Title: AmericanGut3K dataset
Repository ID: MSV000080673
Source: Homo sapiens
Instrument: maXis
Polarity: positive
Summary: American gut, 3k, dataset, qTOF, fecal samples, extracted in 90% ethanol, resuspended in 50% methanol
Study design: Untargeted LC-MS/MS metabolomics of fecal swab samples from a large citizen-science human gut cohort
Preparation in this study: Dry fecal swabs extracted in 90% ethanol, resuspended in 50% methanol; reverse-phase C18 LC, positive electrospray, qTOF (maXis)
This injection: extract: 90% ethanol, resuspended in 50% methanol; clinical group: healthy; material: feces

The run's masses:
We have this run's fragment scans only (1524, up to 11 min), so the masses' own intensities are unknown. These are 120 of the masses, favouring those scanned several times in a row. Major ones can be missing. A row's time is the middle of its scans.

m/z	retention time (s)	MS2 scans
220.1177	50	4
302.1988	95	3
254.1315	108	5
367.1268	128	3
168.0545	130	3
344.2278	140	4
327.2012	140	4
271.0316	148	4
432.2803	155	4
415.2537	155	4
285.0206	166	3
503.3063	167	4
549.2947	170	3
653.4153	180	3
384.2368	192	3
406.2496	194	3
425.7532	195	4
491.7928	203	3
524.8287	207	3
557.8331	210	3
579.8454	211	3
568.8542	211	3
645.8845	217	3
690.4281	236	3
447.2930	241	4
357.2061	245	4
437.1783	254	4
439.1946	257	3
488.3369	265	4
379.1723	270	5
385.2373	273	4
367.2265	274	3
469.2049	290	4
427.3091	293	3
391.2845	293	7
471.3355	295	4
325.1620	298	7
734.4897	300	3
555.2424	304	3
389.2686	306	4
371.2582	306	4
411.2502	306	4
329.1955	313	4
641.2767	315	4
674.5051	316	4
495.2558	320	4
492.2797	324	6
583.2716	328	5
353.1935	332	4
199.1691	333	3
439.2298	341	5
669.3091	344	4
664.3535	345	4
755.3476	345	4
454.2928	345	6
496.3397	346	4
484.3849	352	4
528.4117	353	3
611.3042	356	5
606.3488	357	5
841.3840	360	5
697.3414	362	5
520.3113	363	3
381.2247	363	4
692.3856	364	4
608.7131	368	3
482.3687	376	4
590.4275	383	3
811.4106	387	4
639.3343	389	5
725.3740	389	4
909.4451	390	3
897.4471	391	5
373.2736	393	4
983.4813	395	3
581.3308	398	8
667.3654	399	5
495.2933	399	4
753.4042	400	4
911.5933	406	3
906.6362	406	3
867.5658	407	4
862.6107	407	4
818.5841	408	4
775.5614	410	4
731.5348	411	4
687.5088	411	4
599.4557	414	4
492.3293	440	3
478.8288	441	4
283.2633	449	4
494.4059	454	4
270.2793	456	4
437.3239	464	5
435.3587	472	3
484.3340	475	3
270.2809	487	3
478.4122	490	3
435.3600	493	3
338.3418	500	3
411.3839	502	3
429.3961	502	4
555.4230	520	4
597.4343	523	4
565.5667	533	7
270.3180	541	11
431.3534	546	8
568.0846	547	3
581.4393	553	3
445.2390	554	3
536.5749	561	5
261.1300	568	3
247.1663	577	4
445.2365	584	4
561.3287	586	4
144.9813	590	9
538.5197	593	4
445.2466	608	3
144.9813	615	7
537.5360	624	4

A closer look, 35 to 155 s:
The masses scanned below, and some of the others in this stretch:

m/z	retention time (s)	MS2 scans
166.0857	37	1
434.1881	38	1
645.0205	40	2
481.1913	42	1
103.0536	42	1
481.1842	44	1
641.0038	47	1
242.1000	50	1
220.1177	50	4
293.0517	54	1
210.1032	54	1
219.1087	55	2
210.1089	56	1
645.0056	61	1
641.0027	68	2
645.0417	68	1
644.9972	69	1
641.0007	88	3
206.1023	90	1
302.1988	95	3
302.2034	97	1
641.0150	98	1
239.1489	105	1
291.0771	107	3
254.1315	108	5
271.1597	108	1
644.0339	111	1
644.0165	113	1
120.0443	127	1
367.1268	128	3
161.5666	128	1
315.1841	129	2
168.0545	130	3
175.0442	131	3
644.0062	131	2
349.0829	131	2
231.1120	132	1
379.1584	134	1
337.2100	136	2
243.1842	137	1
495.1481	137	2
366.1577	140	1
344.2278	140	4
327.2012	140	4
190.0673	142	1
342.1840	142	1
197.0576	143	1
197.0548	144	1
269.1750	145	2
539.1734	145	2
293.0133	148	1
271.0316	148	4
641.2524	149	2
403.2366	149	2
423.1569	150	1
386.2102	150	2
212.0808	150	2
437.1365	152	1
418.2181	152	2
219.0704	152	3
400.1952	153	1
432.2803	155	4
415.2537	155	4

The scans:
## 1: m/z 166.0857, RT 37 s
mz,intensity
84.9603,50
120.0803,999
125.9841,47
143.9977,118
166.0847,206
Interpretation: [M+H]+ of C9H11NO2, probably Phenylalanine, NC(Cc1ccccc1)C(=O)O. Confidence 0.90. Likely class: Carboxylic acids and derivatives.
Structure candidates for C9H11NO2 [M+H]+, most likely first: 0.90 Phenylalanine, NC(Cc1ccccc1)C(=O)O; 0.10 something else
Assigned peaks: 166.0847 C9H12NO2+ (precursor); 120.0803 C8H10N+ phenylalanine immonium

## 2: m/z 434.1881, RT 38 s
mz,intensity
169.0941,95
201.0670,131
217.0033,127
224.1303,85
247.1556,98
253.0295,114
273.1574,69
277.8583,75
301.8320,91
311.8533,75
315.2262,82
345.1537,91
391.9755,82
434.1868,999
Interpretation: Tentative composition C25H28N3O2S+. A better scan would help confirm this.

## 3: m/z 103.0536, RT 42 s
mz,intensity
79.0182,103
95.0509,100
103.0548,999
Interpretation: The ion is C8H7+. A better scan would help confirm this.

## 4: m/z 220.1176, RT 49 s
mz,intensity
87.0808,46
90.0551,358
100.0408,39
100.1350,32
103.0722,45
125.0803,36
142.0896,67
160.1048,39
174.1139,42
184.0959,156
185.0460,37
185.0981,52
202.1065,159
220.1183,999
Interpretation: [M+H]+ of C9H17NO5, probably pantothenic acid, CC(C)(CO)C(O)C(=O)NCCC(=O)O. A better scan would help confirm this. Confidence 0.87.
Structure candidates for C9H17NO5 [M+H]+, most likely first: 0.87 pantothenic acid, CC(C)(CO)C(O)C(=O)NCCC(=O)O; 0.13 something else
Assigned peaks: 220.1183 C9H18NO5+ (precursor); 202.1065 C9H16NO4+; 184.0959 C9H14NO3+; 90.0551 C3H8NO2+; 87.0808 C5H11O+

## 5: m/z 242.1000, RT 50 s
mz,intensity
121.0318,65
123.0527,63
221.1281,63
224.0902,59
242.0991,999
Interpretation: Appears at about the same time as scan 4, and together they fit one molecule, C9H17NO5, as [M+H]+ there and [M+Na]+ here. The ion is then C9H17NNaO5+.

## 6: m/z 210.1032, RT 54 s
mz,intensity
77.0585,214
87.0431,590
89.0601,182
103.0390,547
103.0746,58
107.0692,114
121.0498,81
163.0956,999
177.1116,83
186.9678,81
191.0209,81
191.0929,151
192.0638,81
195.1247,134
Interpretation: No confident match or formula.

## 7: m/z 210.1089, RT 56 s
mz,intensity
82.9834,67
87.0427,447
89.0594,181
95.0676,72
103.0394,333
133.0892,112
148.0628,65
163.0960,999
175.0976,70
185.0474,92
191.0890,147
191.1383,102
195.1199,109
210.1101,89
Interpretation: Small ions: 103.0394 C4H7O3+, 89.0594 C4H9O2+.

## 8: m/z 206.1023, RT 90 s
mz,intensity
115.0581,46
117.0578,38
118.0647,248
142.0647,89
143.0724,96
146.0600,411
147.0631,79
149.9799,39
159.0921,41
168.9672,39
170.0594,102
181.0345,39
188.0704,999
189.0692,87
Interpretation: No confident match or formula.

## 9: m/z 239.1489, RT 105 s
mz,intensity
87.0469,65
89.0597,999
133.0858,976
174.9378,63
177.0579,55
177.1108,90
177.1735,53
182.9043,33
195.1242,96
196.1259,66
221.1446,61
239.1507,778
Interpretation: Candidate ion formulas, none certain: C10H23O6+, score 0.71. The first would be C10H22O6 as [M+H]+. Assuming C10H23O6+: fragment formulas: 177.1108 C8H17O4+, 133.0858 C6H13O3+, 89.0597 C4H9O2+.

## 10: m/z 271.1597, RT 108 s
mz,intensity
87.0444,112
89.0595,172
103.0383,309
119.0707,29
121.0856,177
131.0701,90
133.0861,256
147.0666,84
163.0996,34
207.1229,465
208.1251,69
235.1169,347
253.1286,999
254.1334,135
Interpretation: Unassigned.

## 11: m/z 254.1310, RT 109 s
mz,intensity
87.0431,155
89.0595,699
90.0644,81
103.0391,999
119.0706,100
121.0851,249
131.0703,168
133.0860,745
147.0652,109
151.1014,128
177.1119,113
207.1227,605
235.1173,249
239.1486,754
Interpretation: Not annotated.

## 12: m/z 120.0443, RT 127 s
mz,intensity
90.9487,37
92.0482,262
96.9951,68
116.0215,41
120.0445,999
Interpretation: The ion is C7H6NO+. A better scan would help confirm this.

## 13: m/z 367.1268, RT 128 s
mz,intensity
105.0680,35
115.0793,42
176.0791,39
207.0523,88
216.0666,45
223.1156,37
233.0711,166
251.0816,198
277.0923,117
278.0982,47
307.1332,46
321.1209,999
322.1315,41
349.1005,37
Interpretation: Ion C20H19N2O5+, likely [M+H]+ of C20H18N2O5; structure open. A better scan would help confirm this. Confidence 0.74.
Assigned peaks: 321.1209 C19H17N2O3+; 277.0923 C14H15NO5+•; 251.0816 C15H11N2O2+; 233.0711 C15H9N2O+

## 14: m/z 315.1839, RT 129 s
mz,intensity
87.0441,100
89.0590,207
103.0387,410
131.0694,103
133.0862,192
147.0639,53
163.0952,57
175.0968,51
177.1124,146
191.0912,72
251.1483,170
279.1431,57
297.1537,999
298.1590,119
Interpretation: Likely magnesium adduct ion: MgC15H31O3S+. Confidence 0.50.

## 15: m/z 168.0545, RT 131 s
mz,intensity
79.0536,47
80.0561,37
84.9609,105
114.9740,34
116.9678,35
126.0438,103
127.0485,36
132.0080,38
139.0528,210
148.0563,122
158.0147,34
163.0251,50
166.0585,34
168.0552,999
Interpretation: Mass differences fit C2H2O to 126.0438.

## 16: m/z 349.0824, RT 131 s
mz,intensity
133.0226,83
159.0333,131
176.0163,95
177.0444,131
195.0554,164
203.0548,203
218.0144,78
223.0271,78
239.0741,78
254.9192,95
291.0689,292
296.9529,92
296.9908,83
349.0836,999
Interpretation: Likely calcium adduct ion: CaC12H21O9+. A better scan would help confirm this. Confidence 0.60.

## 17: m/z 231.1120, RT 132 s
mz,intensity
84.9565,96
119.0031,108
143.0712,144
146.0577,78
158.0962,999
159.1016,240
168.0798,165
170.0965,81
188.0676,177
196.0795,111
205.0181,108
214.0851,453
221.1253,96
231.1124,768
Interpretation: [M+H]+ of C13H14N2O2, probably Tetrahydroharman-3-carboxylic acid, CC1NC(C(=O)O)Cc2c1[nH]c1ccccc21. A better scan would help confirm this. Confidence 0.79.
Structure candidates for C13H14N2O2 [M+H]+, most likely first: 0.79 Tetrahydroharman-3-carboxylic acid, CC1NC(C(=O)O)Cc2c1[nH]c1ccccc21; 0.21 something else
Assigned peaks: 231.1124 C13H15N2O2+ (precursor); 214.0851 C13H12NO2+; 170.0965 C12H12N+; 168.0798 C12H10N+; 158.0962 C11H12N+

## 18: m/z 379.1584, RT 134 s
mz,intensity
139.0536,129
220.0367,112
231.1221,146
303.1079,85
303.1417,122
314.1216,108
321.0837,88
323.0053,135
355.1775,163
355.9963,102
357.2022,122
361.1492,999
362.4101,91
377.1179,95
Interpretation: Tentative composition C17H23N4O6+. A better scan would help confirm this. Confidence 0.66.
Assigned peaks: 361.1492 C17H21N4O5+; 321.0837 C13H13N4O6+; 314.1216 C12H18N4O6+•; 303.1079 C14H15N4O4+; 220.0367 C11H8O5+•; 139.0536 C11H7+

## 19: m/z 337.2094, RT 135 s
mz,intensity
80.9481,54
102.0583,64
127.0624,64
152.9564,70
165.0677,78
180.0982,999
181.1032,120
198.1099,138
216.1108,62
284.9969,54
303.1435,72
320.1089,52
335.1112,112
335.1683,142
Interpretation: The ion is C16H30N2NaO4+. A better scan would help confirm this. Confidence 0.91.
Assigned peaks: 198.1099 C8H17NNaO3+; 180.0982 C8H15NNaO2+

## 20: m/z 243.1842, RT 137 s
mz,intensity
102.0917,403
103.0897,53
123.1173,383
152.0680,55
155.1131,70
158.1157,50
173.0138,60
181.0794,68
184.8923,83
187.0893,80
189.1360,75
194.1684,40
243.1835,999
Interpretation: Small ions: 123.1173 C9H15+.

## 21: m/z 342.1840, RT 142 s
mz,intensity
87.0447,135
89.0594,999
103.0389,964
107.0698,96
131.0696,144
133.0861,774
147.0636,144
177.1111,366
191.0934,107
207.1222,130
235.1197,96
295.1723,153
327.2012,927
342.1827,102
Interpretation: Likely magnesium adduct ion: MgC18H28N3S+. Confidence 0.64.

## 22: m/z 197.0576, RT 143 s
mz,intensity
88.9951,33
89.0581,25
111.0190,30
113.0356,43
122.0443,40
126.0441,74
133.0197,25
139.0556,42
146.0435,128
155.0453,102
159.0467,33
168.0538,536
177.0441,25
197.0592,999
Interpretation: Candidate ion formulas, none certain: C6H14O5P+, score 0.11.

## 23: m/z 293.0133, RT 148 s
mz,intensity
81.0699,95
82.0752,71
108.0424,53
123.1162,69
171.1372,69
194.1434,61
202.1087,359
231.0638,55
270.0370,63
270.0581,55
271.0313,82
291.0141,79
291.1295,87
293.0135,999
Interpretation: The ion is C9H10N4NaO2S2+. Another ion of the same compound would help confirm this.

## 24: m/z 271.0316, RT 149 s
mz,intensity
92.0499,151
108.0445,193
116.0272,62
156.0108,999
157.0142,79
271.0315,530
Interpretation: Neutral formula C9H10N4O2S2 ([M+H]+); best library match sulfamethizole, SMILES Cc1nnc(NS(=O)(=O)c2ccc(N)cc2)s1.
Assigned peaks: 271.0315 C9H11N4O2S2+ (precursor); 156.0108 C6H6NO2S+ from *S(=O)(=O)c1ccc(N)cc1; 116.0272 C3H6N3S+; 108.0445 C6H6NO+; 92.0499 C6H6N+ from *c1ccc(N)cc1

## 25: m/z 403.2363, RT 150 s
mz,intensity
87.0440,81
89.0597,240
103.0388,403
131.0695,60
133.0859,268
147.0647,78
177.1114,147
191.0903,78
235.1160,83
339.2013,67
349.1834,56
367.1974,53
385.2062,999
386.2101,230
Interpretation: Likely magnesium adduct ion: MgC14H36N4O6Na+. Confidence 0.73.

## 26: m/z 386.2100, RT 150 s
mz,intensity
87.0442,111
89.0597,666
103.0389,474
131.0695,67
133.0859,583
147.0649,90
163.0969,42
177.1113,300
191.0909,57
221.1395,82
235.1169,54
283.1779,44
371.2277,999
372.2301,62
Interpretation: Likely magnesium adduct ion: MgC13H34N2O9+. Confidence 0.74.

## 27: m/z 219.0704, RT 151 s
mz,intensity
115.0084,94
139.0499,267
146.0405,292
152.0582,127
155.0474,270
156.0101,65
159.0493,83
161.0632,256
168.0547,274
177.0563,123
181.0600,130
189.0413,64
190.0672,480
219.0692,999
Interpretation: Mass differences fit C2H4O2 to 159.0493.

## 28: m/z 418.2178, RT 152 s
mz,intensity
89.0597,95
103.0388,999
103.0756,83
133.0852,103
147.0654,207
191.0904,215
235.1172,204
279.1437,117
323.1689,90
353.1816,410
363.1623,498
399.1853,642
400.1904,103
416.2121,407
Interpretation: Small ions: 103.0756 C5H11O2+, 103.0388 C4H7O3+, 89.0597 C4H9O2+.

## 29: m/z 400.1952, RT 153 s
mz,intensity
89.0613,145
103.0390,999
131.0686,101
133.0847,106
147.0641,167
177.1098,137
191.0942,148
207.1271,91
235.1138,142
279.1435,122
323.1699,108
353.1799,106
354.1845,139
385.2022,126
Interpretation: Tentative composition C19H30NO8+. This spectrum alone may not be enough to confirm it. Confidence 0.56.
Assigned peaks: 323.1699 C14H27O8+; 279.1435 C12H23O7+; 191.0942 C11H13NO2+•; 147.0641 C6H11O4+; 133.0847 C6H13O3+; 103.0390 C4H7O3+

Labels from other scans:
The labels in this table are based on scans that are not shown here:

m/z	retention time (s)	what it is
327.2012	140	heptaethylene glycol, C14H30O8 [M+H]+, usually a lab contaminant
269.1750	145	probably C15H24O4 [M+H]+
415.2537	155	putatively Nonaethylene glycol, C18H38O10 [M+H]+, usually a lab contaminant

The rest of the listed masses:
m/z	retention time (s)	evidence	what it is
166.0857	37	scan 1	likely Phenylalanine, C9H11NO2 [M+H]+
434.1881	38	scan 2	tentatively C25H28N3O2S+
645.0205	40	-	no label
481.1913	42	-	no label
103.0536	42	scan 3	probably C8H7+
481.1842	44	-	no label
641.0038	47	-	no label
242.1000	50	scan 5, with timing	probably [M+Na]+ of the molecule that gives 220.1177 (likely pantothenic acid)
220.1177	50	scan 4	likely pantothenic acid, C9H17NO5 [M+H]+
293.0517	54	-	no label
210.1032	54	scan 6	no label
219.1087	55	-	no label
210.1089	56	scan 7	no label
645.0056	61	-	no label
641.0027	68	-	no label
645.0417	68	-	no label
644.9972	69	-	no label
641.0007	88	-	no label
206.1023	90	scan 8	no label
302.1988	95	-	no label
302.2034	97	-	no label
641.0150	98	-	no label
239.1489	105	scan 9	no label
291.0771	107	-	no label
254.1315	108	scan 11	no label
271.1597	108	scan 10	no label
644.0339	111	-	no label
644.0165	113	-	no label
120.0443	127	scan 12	probably C7H6NO+
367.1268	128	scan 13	probably C20H18N2O5 [M+H]+
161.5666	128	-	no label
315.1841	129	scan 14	probably a magnesium adduct ion
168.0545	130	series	likely an ethoxylated polymer, in a series 44.026 Da apart in neutral mass
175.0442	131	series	likely an ethoxylated polymer, in a series 44.026 Da apart in neutral mass
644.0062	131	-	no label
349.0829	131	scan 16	probably a calcium adduct ion
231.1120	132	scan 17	likely Tetrahydroharman-3-carboxylic acid, C13H14N2O2 [M+H]+
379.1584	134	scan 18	tentatively C17H23N4O6+
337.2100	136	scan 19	probably C16H30N2NaO4+
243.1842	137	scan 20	no label
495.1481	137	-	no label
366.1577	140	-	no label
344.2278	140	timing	probably [M+NH4]+ of the molecule that gives 327.2012 (heptaethylene glycol), usually a lab contaminant
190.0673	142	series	likely an ethoxylated polymer, in a series 44.026 Da apart in neutral mass
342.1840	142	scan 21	probably a magnesium adduct ion, in a PEG-type series, so probably a contaminant
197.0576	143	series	likely an ethoxylated polymer, in a series 44.026 Da apart in neutral mass
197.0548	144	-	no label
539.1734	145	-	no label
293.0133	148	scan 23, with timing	probably [M+Na]+ of the molecule that gives 271.0316 (putatively sulfamethizole), often an added standard
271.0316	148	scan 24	putatively sulfamethizole, C9H10N4O2S2 [M+H]+, often an added standard
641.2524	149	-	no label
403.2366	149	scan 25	probably a magnesium adduct ion
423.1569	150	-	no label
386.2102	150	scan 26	probably a magnesium adduct ion, in a PEG-type series, so probably a contaminant
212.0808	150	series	likely an ethoxylated polymer, in a series 44.026 Da apart in neutral mass
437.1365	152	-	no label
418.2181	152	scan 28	no label
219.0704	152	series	likely an ethoxylated polymer, in a series 44.026 Da apart in neutral mass
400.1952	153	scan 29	tentatively C19H30NO8+
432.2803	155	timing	probably [M+NH4]+ of the molecule that gives 415.2537 (putatively Nonaethylene glycol), usually a lab contaminant

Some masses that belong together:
- At 50 s, 2 masses probably come from one molecule, likely pantothenic acid (C9H17NO5): 220.1177 [M+H]+ and 242.1000 [M+Na]+.
- At 140 s, 2 masses probably come from one molecule, heptaethylene glycol (C14H30O8), usually a lab contaminant: 327.2012 [M+H]+ and 344.2278 [M+NH4]+.
- At 148 s, 2 masses probably come from one molecule, putatively sulfamethizole (C9H10N4O2S2), often an added standard: 271.0316 [M+H]+ and 293.0133 [M+Na]+.
- At 155 s, 2 masses probably come from one molecule, putatively Nonaethylene glycol (C18H38O10), usually a lab contaminant: 415.2537 [M+H]+ and 432.2803 [M+NH4]+.